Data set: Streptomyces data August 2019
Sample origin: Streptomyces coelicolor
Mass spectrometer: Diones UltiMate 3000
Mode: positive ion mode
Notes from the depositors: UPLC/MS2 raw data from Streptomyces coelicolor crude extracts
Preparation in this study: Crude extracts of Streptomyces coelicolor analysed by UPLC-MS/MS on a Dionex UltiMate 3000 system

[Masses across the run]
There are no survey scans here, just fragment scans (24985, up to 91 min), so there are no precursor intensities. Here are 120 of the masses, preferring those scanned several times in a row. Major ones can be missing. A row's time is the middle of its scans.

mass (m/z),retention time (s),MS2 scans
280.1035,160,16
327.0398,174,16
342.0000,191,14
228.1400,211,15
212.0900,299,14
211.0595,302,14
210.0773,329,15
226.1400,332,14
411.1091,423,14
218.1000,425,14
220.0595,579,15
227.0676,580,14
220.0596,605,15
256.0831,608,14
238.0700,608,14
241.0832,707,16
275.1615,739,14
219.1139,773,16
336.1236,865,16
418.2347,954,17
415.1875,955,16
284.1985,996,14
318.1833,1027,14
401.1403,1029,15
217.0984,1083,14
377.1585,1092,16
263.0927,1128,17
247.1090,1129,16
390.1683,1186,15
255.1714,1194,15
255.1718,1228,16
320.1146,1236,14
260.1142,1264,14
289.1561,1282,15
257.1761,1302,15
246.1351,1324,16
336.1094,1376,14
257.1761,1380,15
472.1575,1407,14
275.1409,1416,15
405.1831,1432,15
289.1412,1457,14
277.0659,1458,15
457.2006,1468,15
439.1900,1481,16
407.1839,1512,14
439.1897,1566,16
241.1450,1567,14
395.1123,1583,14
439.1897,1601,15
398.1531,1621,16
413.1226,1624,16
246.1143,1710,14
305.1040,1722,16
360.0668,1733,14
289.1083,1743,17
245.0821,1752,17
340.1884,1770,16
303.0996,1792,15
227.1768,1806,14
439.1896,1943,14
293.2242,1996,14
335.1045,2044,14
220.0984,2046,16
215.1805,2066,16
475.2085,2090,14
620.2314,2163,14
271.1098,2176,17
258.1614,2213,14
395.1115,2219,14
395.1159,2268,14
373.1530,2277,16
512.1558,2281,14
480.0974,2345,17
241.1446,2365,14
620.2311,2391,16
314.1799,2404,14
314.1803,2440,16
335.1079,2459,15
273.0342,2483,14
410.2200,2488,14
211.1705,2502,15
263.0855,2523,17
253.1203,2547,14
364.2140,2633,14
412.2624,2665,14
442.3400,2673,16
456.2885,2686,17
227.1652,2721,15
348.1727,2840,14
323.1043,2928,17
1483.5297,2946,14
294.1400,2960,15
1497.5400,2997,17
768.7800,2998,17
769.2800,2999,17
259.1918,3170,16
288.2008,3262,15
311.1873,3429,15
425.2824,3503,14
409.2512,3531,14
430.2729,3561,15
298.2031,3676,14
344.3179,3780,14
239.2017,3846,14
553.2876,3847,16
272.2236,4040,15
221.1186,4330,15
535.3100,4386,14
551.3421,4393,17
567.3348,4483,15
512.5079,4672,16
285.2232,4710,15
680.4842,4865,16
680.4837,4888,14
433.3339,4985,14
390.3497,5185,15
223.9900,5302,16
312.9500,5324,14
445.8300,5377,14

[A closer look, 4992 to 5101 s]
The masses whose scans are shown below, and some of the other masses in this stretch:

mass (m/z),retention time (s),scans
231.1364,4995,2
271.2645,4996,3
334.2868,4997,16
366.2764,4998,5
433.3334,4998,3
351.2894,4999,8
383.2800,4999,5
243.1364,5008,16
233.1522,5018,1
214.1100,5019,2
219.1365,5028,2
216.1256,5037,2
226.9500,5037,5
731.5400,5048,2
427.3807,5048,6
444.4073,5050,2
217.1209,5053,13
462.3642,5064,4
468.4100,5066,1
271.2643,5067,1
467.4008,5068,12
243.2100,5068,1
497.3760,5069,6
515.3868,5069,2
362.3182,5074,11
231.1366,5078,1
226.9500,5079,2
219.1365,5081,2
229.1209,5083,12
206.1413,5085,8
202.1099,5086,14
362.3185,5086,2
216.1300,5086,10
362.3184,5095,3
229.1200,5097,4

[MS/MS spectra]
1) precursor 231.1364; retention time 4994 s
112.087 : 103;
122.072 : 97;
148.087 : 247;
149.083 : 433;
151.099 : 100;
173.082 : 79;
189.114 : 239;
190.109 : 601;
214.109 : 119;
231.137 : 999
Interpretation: The ion is C11H15N6+. This ion alone may not settle the call. (p = 0.93).
Assigned peaks: 231.137: precursor; 214.109: C11H12N5+ (loss of NH3); 190.109: C9H12N5+ (loss of C2H3N); 189.114: C10H13N4+ (loss of CH2N2); 173.082: C9H9N4+ (loss of C2H6N2); 151.099: C7H11N4+ (loss of C4H4N2); 149.083: C7H9N4+ (loss of C4H6N2); 148.087: C8H10N3+ (loss of C3H5N3); 122.072: C6H8N3+ (loss of C5H7N3); 112.087: C5H10N3+ (loss of C6H5N3)

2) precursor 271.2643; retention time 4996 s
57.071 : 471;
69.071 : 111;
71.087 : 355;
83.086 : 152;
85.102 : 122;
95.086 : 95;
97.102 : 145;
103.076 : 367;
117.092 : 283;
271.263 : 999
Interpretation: C17H35O2+; most likely C17H34O2 as [M+H]+. No structure assigned. (p = 0.99). Likely class: Fatty Acyls.
Assigned peaks: 271.263: precursor; 117.092: C6H13O2+ (loss of C11H22); 103.076: C5H11O2+ (loss of C12H24); 97.102: C7H13+ (loss of C10H22O2); 95.086: C7H11+; 85.102: C6H13+ (loss of C11H22O2); 83.086: C6H11+ (loss of C11H24O2); 71.087: C5H11+; 69.071: C5H9+

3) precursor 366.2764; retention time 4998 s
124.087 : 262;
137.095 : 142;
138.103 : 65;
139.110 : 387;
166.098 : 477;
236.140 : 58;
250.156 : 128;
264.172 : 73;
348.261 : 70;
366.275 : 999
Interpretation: Tentative composition C20H36N3O3+. (p = 0.51).
Assigned peaks: 366.275: precursor; 264.172: C14H22N3O2+ (loss of C6H14O); 250.156: C13H20N3O2+ (loss of C7H16O); 236.140: C12H18N3O2+ (loss of C8H18O); 166.098: C8H12N3O+; 138.103: C7H12N3+; 137.095: C7H11N3+•; 124.087: C6H10N3+

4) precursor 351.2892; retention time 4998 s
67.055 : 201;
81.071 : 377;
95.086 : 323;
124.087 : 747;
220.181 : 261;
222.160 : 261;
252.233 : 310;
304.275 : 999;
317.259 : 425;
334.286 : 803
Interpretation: Fragments with one fitting formula: 95.086 C7H11+, 81.071 C6H9+, 67.055 C5H7+. Formula: undetermined. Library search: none.

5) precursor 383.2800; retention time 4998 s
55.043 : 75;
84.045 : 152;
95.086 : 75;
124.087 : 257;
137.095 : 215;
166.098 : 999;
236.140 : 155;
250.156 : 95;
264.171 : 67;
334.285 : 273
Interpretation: Fragments with one fitting formula: 166.098 C8H12N3O+, 95.086 C7H11+, 84.045 C4H6NO+. Often a marker: 84.045 (glutamate or glutamine fragment); isomers are possible. Formula: undetermined. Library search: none.

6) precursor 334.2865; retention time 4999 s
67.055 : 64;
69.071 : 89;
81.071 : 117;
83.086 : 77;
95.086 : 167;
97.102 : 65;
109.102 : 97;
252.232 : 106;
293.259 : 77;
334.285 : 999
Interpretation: Tentative composition C20H36N3O+. (p = 0.68).
Assigned peaks: 334.285: precursor; 293.259: C18H33N2O+ (loss of C2H3N); 252.232: C16H30NO+ (loss of C4H6N2); 109.102: C8H13+; 97.102: C7H13+; 95.086: C7H11+; 83.086: C6H11+; 81.071: C6H9+; 69.071: C5H9+; 67.055: C5H7+

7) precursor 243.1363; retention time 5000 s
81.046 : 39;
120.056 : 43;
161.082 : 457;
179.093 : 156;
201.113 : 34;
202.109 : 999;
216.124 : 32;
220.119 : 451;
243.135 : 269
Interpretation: The ion is C12H15N6+. This ion alone may not settle the call. (p = 0.98).
Assigned peaks: 243.135: precursor; 202.109: C10H12N5+ (loss of C2H3N); 161.082: C8H9N4+ (loss of C4H6N2); 120.056: C6H6N3+ (loss of C6H9N3)

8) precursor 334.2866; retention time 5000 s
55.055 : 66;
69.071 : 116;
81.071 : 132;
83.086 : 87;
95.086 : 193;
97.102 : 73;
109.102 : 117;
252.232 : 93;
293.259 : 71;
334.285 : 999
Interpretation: Tentative composition C20H36N3O+. (p = 0.68).
Assigned peaks: 334.285: precursor; 293.259: C18H33N2O+ (loss of C2H3N); 252.232: C16H30NO+ (loss of C4H6N2); 109.102: C8H13+; 97.102: C7H13+; 95.086: C7H11+; 83.086: C6H11+; 81.071: C6H9+; 69.071: C5H9+; 55.055: C4H7+

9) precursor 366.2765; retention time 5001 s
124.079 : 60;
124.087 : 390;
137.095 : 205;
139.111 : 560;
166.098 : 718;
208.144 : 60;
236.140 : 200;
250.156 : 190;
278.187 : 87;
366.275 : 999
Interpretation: Tentative composition C20H36N3O3+. (p = 0.51).
Assigned peaks: 366.275: precursor; 278.187: C15H24N3O2+ (loss of C5H12O); 250.156: C13H20N3O2+ (loss of C7H16O); 236.140: C12H18N3O2+ (loss of C8H18O); 208.144: C11H18N3O+ (loss of C9H18O2); 166.098: C8H12N3O+; 137.095: C7H11N3+•; 124.087: C6H10N3+

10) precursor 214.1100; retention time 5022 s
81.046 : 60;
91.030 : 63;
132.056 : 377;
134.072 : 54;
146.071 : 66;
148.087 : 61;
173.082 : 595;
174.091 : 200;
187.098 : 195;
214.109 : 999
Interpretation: The ion is C11H12N5+. (p = 1.00).
Assigned peaks: 214.109: precursor; 187.098: C10H11N4+ (loss of HCN); 174.091: C9H10N4+•; 173.082: C9H9N4+ (loss of C2H3N); 148.087: C8H10N3+ (loss of C3H2N2); 146.071: C8H8N3+ (loss of C3H4N2); 134.072: C7H8N3+ (loss of C4H4N2); 132.056: C7H6N3+ (loss of C4H6N2); 81.046: C4H5N2+ (loss of C7H7N3)

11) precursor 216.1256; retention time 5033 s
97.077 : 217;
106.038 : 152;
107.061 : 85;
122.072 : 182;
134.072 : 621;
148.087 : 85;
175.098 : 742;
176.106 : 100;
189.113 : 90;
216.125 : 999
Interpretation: The ion is C11H14N5+. (p = 1.00).
Assigned peaks: 216.125: precursor; 189.113: C10H13N4+ (loss of HCN); 176.106: C9H12N4+•; 175.098: C9H11N4+ (loss of C2H3N); 148.087: C8H10N3+ (loss of C3H4N2); 134.072: C7H8N3+ (loss of C4H6N2); 122.072: C6H8N3+ (loss of C5H6N2); 107.061: C6H7N2+ (loss of C5H7N3); 97.077: C5H9N2+ (loss of C6H5N3)

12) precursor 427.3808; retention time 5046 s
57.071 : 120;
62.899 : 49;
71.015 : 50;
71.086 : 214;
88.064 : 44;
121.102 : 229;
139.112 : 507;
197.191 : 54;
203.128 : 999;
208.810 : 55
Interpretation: C26H51O4+; most likely C26H50O4 as [M+H]+. No structure assigned. (p = 0.98). Likely class: Fatty Acyls.
Assigned peaks: 203.128: C10H19O4+; 197.191: C13H25O+; 139.112: C9H15O+; 121.102: C9H13+; 71.086: C5H11+; 57.071: C4H9+

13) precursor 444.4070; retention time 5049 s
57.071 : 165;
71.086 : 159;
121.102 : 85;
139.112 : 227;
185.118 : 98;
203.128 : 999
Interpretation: Comes out with scan 12, and the two masses fit one molecule, C26H50O4, as [M+H]+ there and [M+NH4]+ here. The ion is then C26H54NO4+.
Assigned peaks: 203.128: C10H19O4+; 185.118: C10H17O3+; 139.112: C9H15O+; 121.102: C9H13+; 71.086: C5H11+; 57.071: C4H9+
Candidates for C26H50O4 [M+NH4]+, with the chance of each: bis (2ethylhexyl) sebacate, CCCCC(CC)COC(=O)CCCCCCCCC(=O)OCC(CC)CCCC 22%; Dioctyl sebacate, CCCCCCCCOC(=O)CCCCCCCCC(=O)OCCCCCCCC 8%; not listed 70%

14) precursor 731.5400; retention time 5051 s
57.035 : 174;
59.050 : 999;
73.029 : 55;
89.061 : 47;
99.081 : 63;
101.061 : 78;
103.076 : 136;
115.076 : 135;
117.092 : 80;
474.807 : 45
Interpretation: Fragments with one fitting formula: 117.092 C6H13O2+, 115.076 C6H11O2+, 103.076 C5H11O2+, 101.061 C5H9O2+, 99.081 C6H11O+, 73.029 C3H5O2+. Formula: undetermined. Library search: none.

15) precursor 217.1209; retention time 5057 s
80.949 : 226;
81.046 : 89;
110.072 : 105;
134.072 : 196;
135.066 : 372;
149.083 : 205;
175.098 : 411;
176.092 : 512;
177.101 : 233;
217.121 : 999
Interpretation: The ion is C10H13N6+. (p = 0.98).
Assigned peaks: 217.121: precursor; 177.101: C8H11N5+•; 175.098: C9H11N4+ (loss of CH2N2); 149.083: C7H9N4+ (loss of C3H4N2); 135.066: C6H7N4+ (loss of C4H6N2); 134.072: C7H8N3+ (loss of C3H5N3); 110.072: C5H8N3+ (loss of C5H5N3); 81.046: C4H5N2+ (loss of C6H8N4)

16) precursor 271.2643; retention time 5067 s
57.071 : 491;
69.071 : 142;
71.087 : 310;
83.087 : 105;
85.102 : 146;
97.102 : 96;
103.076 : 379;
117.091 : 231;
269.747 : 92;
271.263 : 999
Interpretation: C17H35O2+; most likely C17H34O2 as [M+H]+. No structure assigned. (p = 0.92). Likely class: Fatty Acyls. This scan alone may not settle the call.
Assigned peaks: 271.263: precursor; 117.091: C6H13O2+ (loss of C11H22); 103.076: C5H11O2+ (loss of C12H24); 97.102: C7H13+ (loss of C10H22O2); 85.102: C6H13+ (loss of C11H22O2); 83.087: C6H11+ (loss of C11H24O2); 57.071: C4H9+
Candidates for C17H34O2 [M+H]+, with the chance of each: Methyl hexadecanoate, CCCCCCCCCCCCCCCC(=O)OC 34%; not listed 66%

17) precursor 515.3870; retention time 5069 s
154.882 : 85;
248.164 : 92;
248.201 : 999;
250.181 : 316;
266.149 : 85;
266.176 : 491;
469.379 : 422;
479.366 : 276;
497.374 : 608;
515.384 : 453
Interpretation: C31H51N2O4+; most likely C31H50N2O4 as [M+H]+. No structure assigned. (p = 0.86).
Assigned peaks: 515.384: precursor; 497.374: C31H49N2O3+ (loss of H2O); 479.366: C31H47N2O2+ (loss of 2 H2O); 469.379: C30H49N2O2+ (loss of CH2O2); 266.176: C15H24NO3+; 250.181: C15H24NO2+; 248.201: C16H26NO+; 248.164: C15H22NO2+

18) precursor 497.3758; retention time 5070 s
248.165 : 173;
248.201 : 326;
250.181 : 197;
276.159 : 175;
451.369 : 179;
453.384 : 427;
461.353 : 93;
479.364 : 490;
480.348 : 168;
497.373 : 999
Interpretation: Comes out with scan 17, and together they fit one molecule, C31H50N2O4, as [M+H]+ there and [M+H-H2O]+ here. So this ion is probably C31H49N2O3+.
Assigned peaks: 497.373: precursor; 480.348: C31H46NO3+ (loss of NH3); 479.364: C31H47N2O2+ (loss of H2O); 461.353: C31H45N2O+ (loss of 2 H2O); 453.384: C30H49N2O+ (loss of CO2); 451.369: C30H47N2O+ (loss of CH2O2); 276.159: C16H22NO3+; 250.181: C15H24NO2+; 248.201: C16H26NO+; 248.165: C15H22NO2+

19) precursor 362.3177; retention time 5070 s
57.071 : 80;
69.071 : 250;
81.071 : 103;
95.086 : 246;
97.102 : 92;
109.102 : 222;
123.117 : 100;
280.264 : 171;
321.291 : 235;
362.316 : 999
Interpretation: Tentative composition C22H40N3O+. This scan alone may not settle the call. (p = 0.78).
Assigned peaks: 362.316: precursor; 321.291: C20H37N2O+ (loss of C2H3N); 280.264: C18H34NO+ (loss of C4H6N2); 123.117: C9H15+; 109.102: C8H13+; 97.102: C7H13+; 95.086: C7H11+; 81.071: C6H9+; 69.071: C5H9+; 57.071: C4H9+

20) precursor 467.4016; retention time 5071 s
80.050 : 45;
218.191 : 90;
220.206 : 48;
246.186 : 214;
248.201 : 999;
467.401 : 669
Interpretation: Level 4: C31H50N2O | [M+H]+.
Assigned peaks: 467.401: precursor; 248.201: C16H26NO+; 246.186: C16H24NO+; 220.206: C15H26N+; 218.191: C15H24N+; 80.050: C5H6N+

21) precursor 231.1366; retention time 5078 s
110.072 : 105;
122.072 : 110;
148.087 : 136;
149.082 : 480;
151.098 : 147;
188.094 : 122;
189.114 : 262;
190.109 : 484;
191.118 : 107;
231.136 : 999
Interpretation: Tentative composition C11H15N6+. (p = 0.57).
Assigned peaks: 231.136: precursor; 191.118: C9H13N5+•; 190.109: C9H12N5+ (loss of C2H3N); 189.114: C10H13N4+ (loss of CH2N2); 188.094: C9H10N5+ (loss of C2H5N); 151.098: C7H11N4+ (loss of C4H4N2); 149.082: C7H9N4+ (loss of C4H6N2); 148.087: C8H10N3+ (loss of C3H5N3); 122.072: C6H8N3+ (loss of C5H7N3); 110.072: C5H8N3+ (loss of C6H7N3)

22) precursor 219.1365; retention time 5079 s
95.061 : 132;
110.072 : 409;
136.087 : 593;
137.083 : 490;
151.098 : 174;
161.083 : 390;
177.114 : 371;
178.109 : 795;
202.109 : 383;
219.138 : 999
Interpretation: The ion at 110.072 would be the monomer if this is a proton-bound dimer. Precursor loses NH3 to 202.109. Formula candidates: C10H15N6+ 0.69. Under C10H15N6+: peaks explained: 202.109 C10H12N5+, 178.109 C8H12N5+, 161.083 C8H9N4+, 151.098 C7H11N4+, 137.083 C6H9N4+, 136.087 C7H10N3+, 110.072 C5H8N3+, 95.061 C5H7N2+. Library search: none.

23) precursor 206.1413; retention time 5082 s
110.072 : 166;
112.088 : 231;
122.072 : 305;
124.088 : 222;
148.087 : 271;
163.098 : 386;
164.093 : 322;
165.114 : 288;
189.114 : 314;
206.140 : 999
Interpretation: Tentative composition C10H16N5+. (p = 0.88).
Assigned peaks: 206.140: precursor; 189.114: C10H13N4+ (loss of NH3); 165.114: C8H13N4+ (loss of C2H3N); 164.093: C7H10N5+ (loss of C3H6); 163.098: C8H11N4+ (loss of C2H5N); 148.087: C8H10N3+ (loss of C2H6N2); 124.088: C6H10N3+ (loss of C4H6N2); 122.072: C6H8N3+ (loss of C4H8N2); 112.088: C5H10N3+ (loss of C5H6N2); 110.072: C5H8N3+ (loss of C5H8N2)

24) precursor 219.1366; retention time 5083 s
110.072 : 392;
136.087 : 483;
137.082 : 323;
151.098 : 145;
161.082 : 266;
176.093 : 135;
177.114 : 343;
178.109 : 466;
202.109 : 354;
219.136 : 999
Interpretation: The ion is C10H15N6+. (p = 0.97).
Assigned peaks: 219.136: precursor; 202.109: C10H12N5+ (loss of NH3); 178.109: C8H12N5+ (loss of C2H3N); 176.093: C8H10N5+ (loss of C2H5N); 161.082: C8H9N4+ (loss of C2H6N2); 151.098: C7H11N4+ (loss of C3H4N2); 137.082: C6H9N4+ (loss of C4H6N2); 136.087: C7H10N3+ (loss of C3H5N3); 110.072: C5H8N3+ (loss of C5H7N3)

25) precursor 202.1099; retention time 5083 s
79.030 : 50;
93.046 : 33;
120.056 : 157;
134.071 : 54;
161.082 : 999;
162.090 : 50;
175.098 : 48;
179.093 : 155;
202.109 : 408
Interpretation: The ion is C10H12N5+. (p = 0.99).
Assigned peaks: 202.109: precursor; 175.098: C9H11N4+ (loss of HCN); 161.082: C8H9N4+ (loss of C2H3N); 134.071: C7H8N3+ (loss of C3H4N2); 120.056: C6H6N3+ (loss of C4H6N2); 79.030: C4H3N2+ (loss of C6H9N3)

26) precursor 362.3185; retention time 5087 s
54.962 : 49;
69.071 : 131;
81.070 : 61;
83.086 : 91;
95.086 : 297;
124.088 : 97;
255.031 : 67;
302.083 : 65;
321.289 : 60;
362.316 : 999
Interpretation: Tentative composition C22H40N3O+. (p = 0.52).
Assigned peaks: 362.316: precursor; 321.289: C20H37N2O+ (loss of C2H3N); 124.088: C6H10N3+; 95.086: C7H11+; 83.086: C6H11+; 81.070: C6H9+; 69.071: C5H9+
Candidates for C22H39N3O [M+H]+, with the chance of each: N,N-bis(2-cyanoethyl)hexadecanamide, CCCCCCCCCCCCCCCC(=O)N(CCC#N)CCC#N 26%; not listed 74%

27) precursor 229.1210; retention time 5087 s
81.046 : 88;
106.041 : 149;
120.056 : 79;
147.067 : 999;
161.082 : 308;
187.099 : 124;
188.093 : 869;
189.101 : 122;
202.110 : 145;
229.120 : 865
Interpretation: Tentative composition C11H13N6+. (p = 0.66).
Assigned peaks: 229.120: precursor; 202.110: C10H12N5+ (loss of HCN); 189.101: C9H11N5+•; 188.093: C9H10N5+ (loss of C2H3N); 187.099: C10H11N4+ (loss of CH2N2); 161.082: C8H9N4+ (loss of C3H4N2); 147.067: C7H7N4+ (loss of C4H6N2); 120.056: C6H6N3+ (loss of C5H7N3); 106.041: C5H4N3+ (loss of C6H9N3); 81.046: C4H5N2+ (loss of C7H8N4)

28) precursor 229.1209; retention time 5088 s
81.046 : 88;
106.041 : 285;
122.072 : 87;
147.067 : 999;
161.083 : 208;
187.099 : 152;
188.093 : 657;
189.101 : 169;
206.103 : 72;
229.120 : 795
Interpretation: Tentative composition C11H13N6+. (p = 0.66).
Assigned peaks: 229.120: precursor; 189.101: C9H11N5+•; 188.093: C9H10N5+ (loss of C2H3N); 187.099: C10H11N4+ (loss of CH2N2); 161.083: C8H9N4+ (loss of C3H4N2); 147.067: C7H7N4+ (loss of C4H6N2); 122.072: C6H8N3+ (loss of C5H5N3); 106.041: C5H4N3+ (loss of C6H9N3); 81.046: C4H5N2+ (loss of C7H8N4)

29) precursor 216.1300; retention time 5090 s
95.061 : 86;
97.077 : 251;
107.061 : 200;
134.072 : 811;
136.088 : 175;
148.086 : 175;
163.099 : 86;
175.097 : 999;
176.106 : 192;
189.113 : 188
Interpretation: Fragments with one fitting formula: 97.077 C5H9N2+, 95.061 C5H7N2+. Formula: undetermined. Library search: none.

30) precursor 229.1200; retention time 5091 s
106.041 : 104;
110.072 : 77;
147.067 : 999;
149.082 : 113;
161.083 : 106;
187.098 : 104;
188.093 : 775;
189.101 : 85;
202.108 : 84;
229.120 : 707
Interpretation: Tentative composition C11H13N6+. (p = 0.66).
Assigned peaks: 229.120: precursor; 202.108: C10H12N5+ (loss of HCN); 188.093: C9H10N5+ (loss of C2H3N); 187.098: C10H11N4+ (loss of CH2N2); 161.083: C8H9N4+ (loss of C3H4N2); 149.082: C7H9N4+ (loss of C4H4N2); 147.067: C7H7N4+ (loss of C4H6N2); 110.072: C5H8N3+ (loss of C6H5N3); 106.041: C5H4N3+ (loss of C6H9N3)

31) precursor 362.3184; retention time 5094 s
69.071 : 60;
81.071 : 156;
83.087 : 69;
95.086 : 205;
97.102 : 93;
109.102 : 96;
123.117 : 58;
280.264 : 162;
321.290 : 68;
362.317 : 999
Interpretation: Formula candidates: C22H40N3O+ 0.86. Top candidate: [M+H]+ of C22H39N3O. Under C22H40N3O+: fragments: 321.290 C20H37N2O+, 280.264 C18H34NO+, 123.117 C9H15+, 109.102 C8H13+, 97.102 C7H13+, 95.086 C7H11+, 83.087 C6H11+, 81.071 C6H9+, 69.071 C5H9+. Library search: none.

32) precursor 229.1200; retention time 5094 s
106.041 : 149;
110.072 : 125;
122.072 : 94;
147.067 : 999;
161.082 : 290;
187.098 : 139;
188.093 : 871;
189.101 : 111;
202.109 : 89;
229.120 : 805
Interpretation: Tentative composition C11H13N6+. (p = 0.66).
Assigned peaks: 229.120: precursor; 202.109: C10H12N5+ (loss of HCN); 189.101: C9H11N5+•; 188.093: C9H10N5+ (loss of C2H3N); 187.098: C10H11N4+ (loss of CH2N2); 161.082: C8H9N4+ (loss of C3H4N2); 147.067: C7H7N4+ (loss of C4H6N2); 122.072: C6H8N3+ (loss of C5H5N3); 110.072: C5H8N3+ (loss of C6H5N3); 106.041: C5H4N3+ (loss of C6H9N3)

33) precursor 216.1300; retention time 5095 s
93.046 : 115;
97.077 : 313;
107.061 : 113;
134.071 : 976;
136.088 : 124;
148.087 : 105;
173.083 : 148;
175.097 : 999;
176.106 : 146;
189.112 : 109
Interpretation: Fragments with one fitting formula: 97.077 C5H9N2+. Formula: undetermined. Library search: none.

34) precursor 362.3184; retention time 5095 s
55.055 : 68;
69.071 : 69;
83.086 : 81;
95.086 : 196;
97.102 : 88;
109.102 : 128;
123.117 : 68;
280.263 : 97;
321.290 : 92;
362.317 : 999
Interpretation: Formula candidates: C22H40N3O+ 0.84. Top candidate: [M+H]+ of C22H39N3O. Under C22H40N3O+: fragment formulas: 321.290 C20H37N2O+, 280.263 C18H34NO+, 123.117 C9H15+, 109.102 C8H13+, 97.102 C7H13+, 95.086 C7H11+, 83.086 C6H11+, 69.071 C5H9+. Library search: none.

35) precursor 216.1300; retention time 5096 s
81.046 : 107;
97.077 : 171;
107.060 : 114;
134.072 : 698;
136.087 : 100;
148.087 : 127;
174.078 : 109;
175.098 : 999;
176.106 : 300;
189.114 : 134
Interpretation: Fragments with one fitting formula: 97.077 C5H9N2+, 81.046 C4H5N2+. Formula: undetermined. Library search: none.

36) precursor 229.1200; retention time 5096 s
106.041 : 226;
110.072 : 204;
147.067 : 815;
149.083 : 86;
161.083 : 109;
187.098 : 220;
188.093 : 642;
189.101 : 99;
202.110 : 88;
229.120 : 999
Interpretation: Tentative composition C11H13N6+. (p = 0.57).
Assigned peaks: 229.120: precursor; 202.110: C10H12N5+ (loss of HCN); 189.101: C9H11N5+•; 188.093: C9H10N5+ (loss of C2H3N); 187.098: C10H11N4+ (loss of CH2N2); 161.083: C8H9N4+ (loss of C3H4N2); 149.083: C7H9N4+ (loss of C4H4N2); 147.067: C7H7N4+ (loss of C4H6N2); 110.072: C5H8N3+ (loss of C6H5N3); 106.041: C5H4N3+ (loss of C6H9N3)

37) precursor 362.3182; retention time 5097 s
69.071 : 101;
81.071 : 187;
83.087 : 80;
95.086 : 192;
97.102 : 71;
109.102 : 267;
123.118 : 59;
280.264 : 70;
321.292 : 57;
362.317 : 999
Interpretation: Formula candidates: C22H40N3O+ 0.86. Top candidate: [M+H]+ of C22H39N3O. Under C22H40N3O+: assigned ions: 321.292 C20H37N2O+, 280.264 C18H34NO+, 123.118 C9H15+, 109.102 C8H13+, 97.102 C7H13+, 95.086 C7H11+, 83.087 C6H11+, 81.071 C6H9+, 69.071 C5H9+. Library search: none.

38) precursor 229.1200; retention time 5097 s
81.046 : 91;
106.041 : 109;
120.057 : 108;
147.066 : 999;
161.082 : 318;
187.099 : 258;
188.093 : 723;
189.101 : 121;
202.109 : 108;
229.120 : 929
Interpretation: Tentative composition C11H13N6+. (p = 0.66).
Assigned peaks: 229.120: precursor; 202.109: C10H12N5+ (loss of HCN); 189.101: C9H11N5+•; 188.093: C9H10N5+ (loss of C2H3N); 187.099: C10H11N4+ (loss of CH2N2); 161.082: C8H9N4+ (loss of C3H4N2); 147.066: C7H7N4+ (loss of C4H6N2); 120.057: C6H6N3+ (loss of C5H7N3); 106.041: C5H4N3+ (loss of C6H9N3); 81.046: C4H5N2+ (loss of C7H8N4)

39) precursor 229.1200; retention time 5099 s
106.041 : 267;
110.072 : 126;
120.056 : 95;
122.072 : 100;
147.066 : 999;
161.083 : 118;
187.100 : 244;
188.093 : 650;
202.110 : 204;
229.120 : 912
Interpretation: Tentative composition C11H13N6+. (p = 0.66).
Assigned peaks: 229.120: precursor; 202.110: C10H12N5+ (loss of HCN); 188.093: C9H10N5+ (loss of C2H3N); 161.083: C8H9N4+ (loss of C3H4N2); 147.066: C7H7N4+ (loss of C4H6N2); 122.072: C6H8N3+ (loss of C5H5N3); 120.056: C6H6N3+ (loss of C5H7N3); 110.072: C5H8N3+ (loss of C6H5N3); 106.041: C5H4N3+ (loss of C6H9N3)

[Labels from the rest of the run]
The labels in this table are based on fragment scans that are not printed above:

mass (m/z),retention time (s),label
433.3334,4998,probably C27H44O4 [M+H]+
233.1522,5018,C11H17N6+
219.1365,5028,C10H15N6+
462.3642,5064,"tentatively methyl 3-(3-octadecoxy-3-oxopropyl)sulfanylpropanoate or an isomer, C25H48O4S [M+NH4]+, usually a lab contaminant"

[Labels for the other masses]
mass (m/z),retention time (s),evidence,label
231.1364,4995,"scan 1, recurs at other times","probably C11H15N6+ (perhaps background, or a peak's tail)"
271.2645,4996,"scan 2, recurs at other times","probably C17H34O2 [M+H]+ (perhaps background, or a peak's tail)"
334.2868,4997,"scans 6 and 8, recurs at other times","tentatively C20H36N3O+ (perhaps background, or a peak's tail)"
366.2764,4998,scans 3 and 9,tentatively C20H36N3O3+
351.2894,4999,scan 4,not assigned
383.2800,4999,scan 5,not assigned
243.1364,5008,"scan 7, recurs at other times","probably C12H15N6+ (perhaps background, or a peak's tail)"
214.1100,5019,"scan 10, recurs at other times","C11H12N5+ (perhaps background, or a peak's tail)"
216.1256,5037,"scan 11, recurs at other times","C11H14N5+ (perhaps background, or a peak's tail)"
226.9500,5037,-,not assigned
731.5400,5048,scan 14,not assigned
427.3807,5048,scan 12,probably C26H50O4 [M+H]+
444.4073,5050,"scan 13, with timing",probably [M+NH4]+ of the molecule that gives 427.3807 (C26H50O4)
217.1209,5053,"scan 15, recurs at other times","C10H13N6+ (perhaps background, or a peak's tail)"
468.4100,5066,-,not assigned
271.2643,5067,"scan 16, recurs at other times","probably C17H34O2 [M+H]+ (perhaps background, or a peak's tail)"
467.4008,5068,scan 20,probably C31H50N2O [M+H]+
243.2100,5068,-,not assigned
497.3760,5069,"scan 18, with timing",probably [M+H-H2O]+ of the molecule that gives 515.3868 (C31H50N2O4)
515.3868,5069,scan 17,probably C31H50N2O4 [M+H]+
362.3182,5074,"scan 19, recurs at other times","tentatively C22H40N3O+ (perhaps background, or a peak's tail)"
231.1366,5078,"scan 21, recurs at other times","tentatively C11H15N6+ (perhaps background, or a peak's tail)"
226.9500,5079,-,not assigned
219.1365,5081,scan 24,C10H15N6+
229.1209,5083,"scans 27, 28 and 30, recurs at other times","tentatively C11H13N6+ (perhaps background, or a peak's tail)"
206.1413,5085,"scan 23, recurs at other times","tentatively C10H16N5+ (perhaps background, or a peak's tail)"
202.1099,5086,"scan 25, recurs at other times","C10H12N5+ (perhaps background, or a peak's tail)"
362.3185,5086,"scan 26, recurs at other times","tentatively C22H40N3O+ (perhaps background, or a peak's tail)"
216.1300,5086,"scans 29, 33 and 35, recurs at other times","not assigned (perhaps background, or a peak's tail)"
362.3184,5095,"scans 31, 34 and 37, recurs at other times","not assigned (perhaps background, or a peak's tail)"
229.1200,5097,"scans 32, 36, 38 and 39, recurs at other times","tentatively C11H13N6+ (perhaps background, or a peak's tail)"

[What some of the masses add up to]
- At 5048 s, 2 masses probably come from one molecule, C26H50O4: 427.3807 [M+H]+ and 444.4073 [M+NH4]+.
- At 5069 s, 2 masses probably come from one molecule, C31H50N2O4: 515.3868 [M+H]+ and 497.3760 [M+H-H2O]+.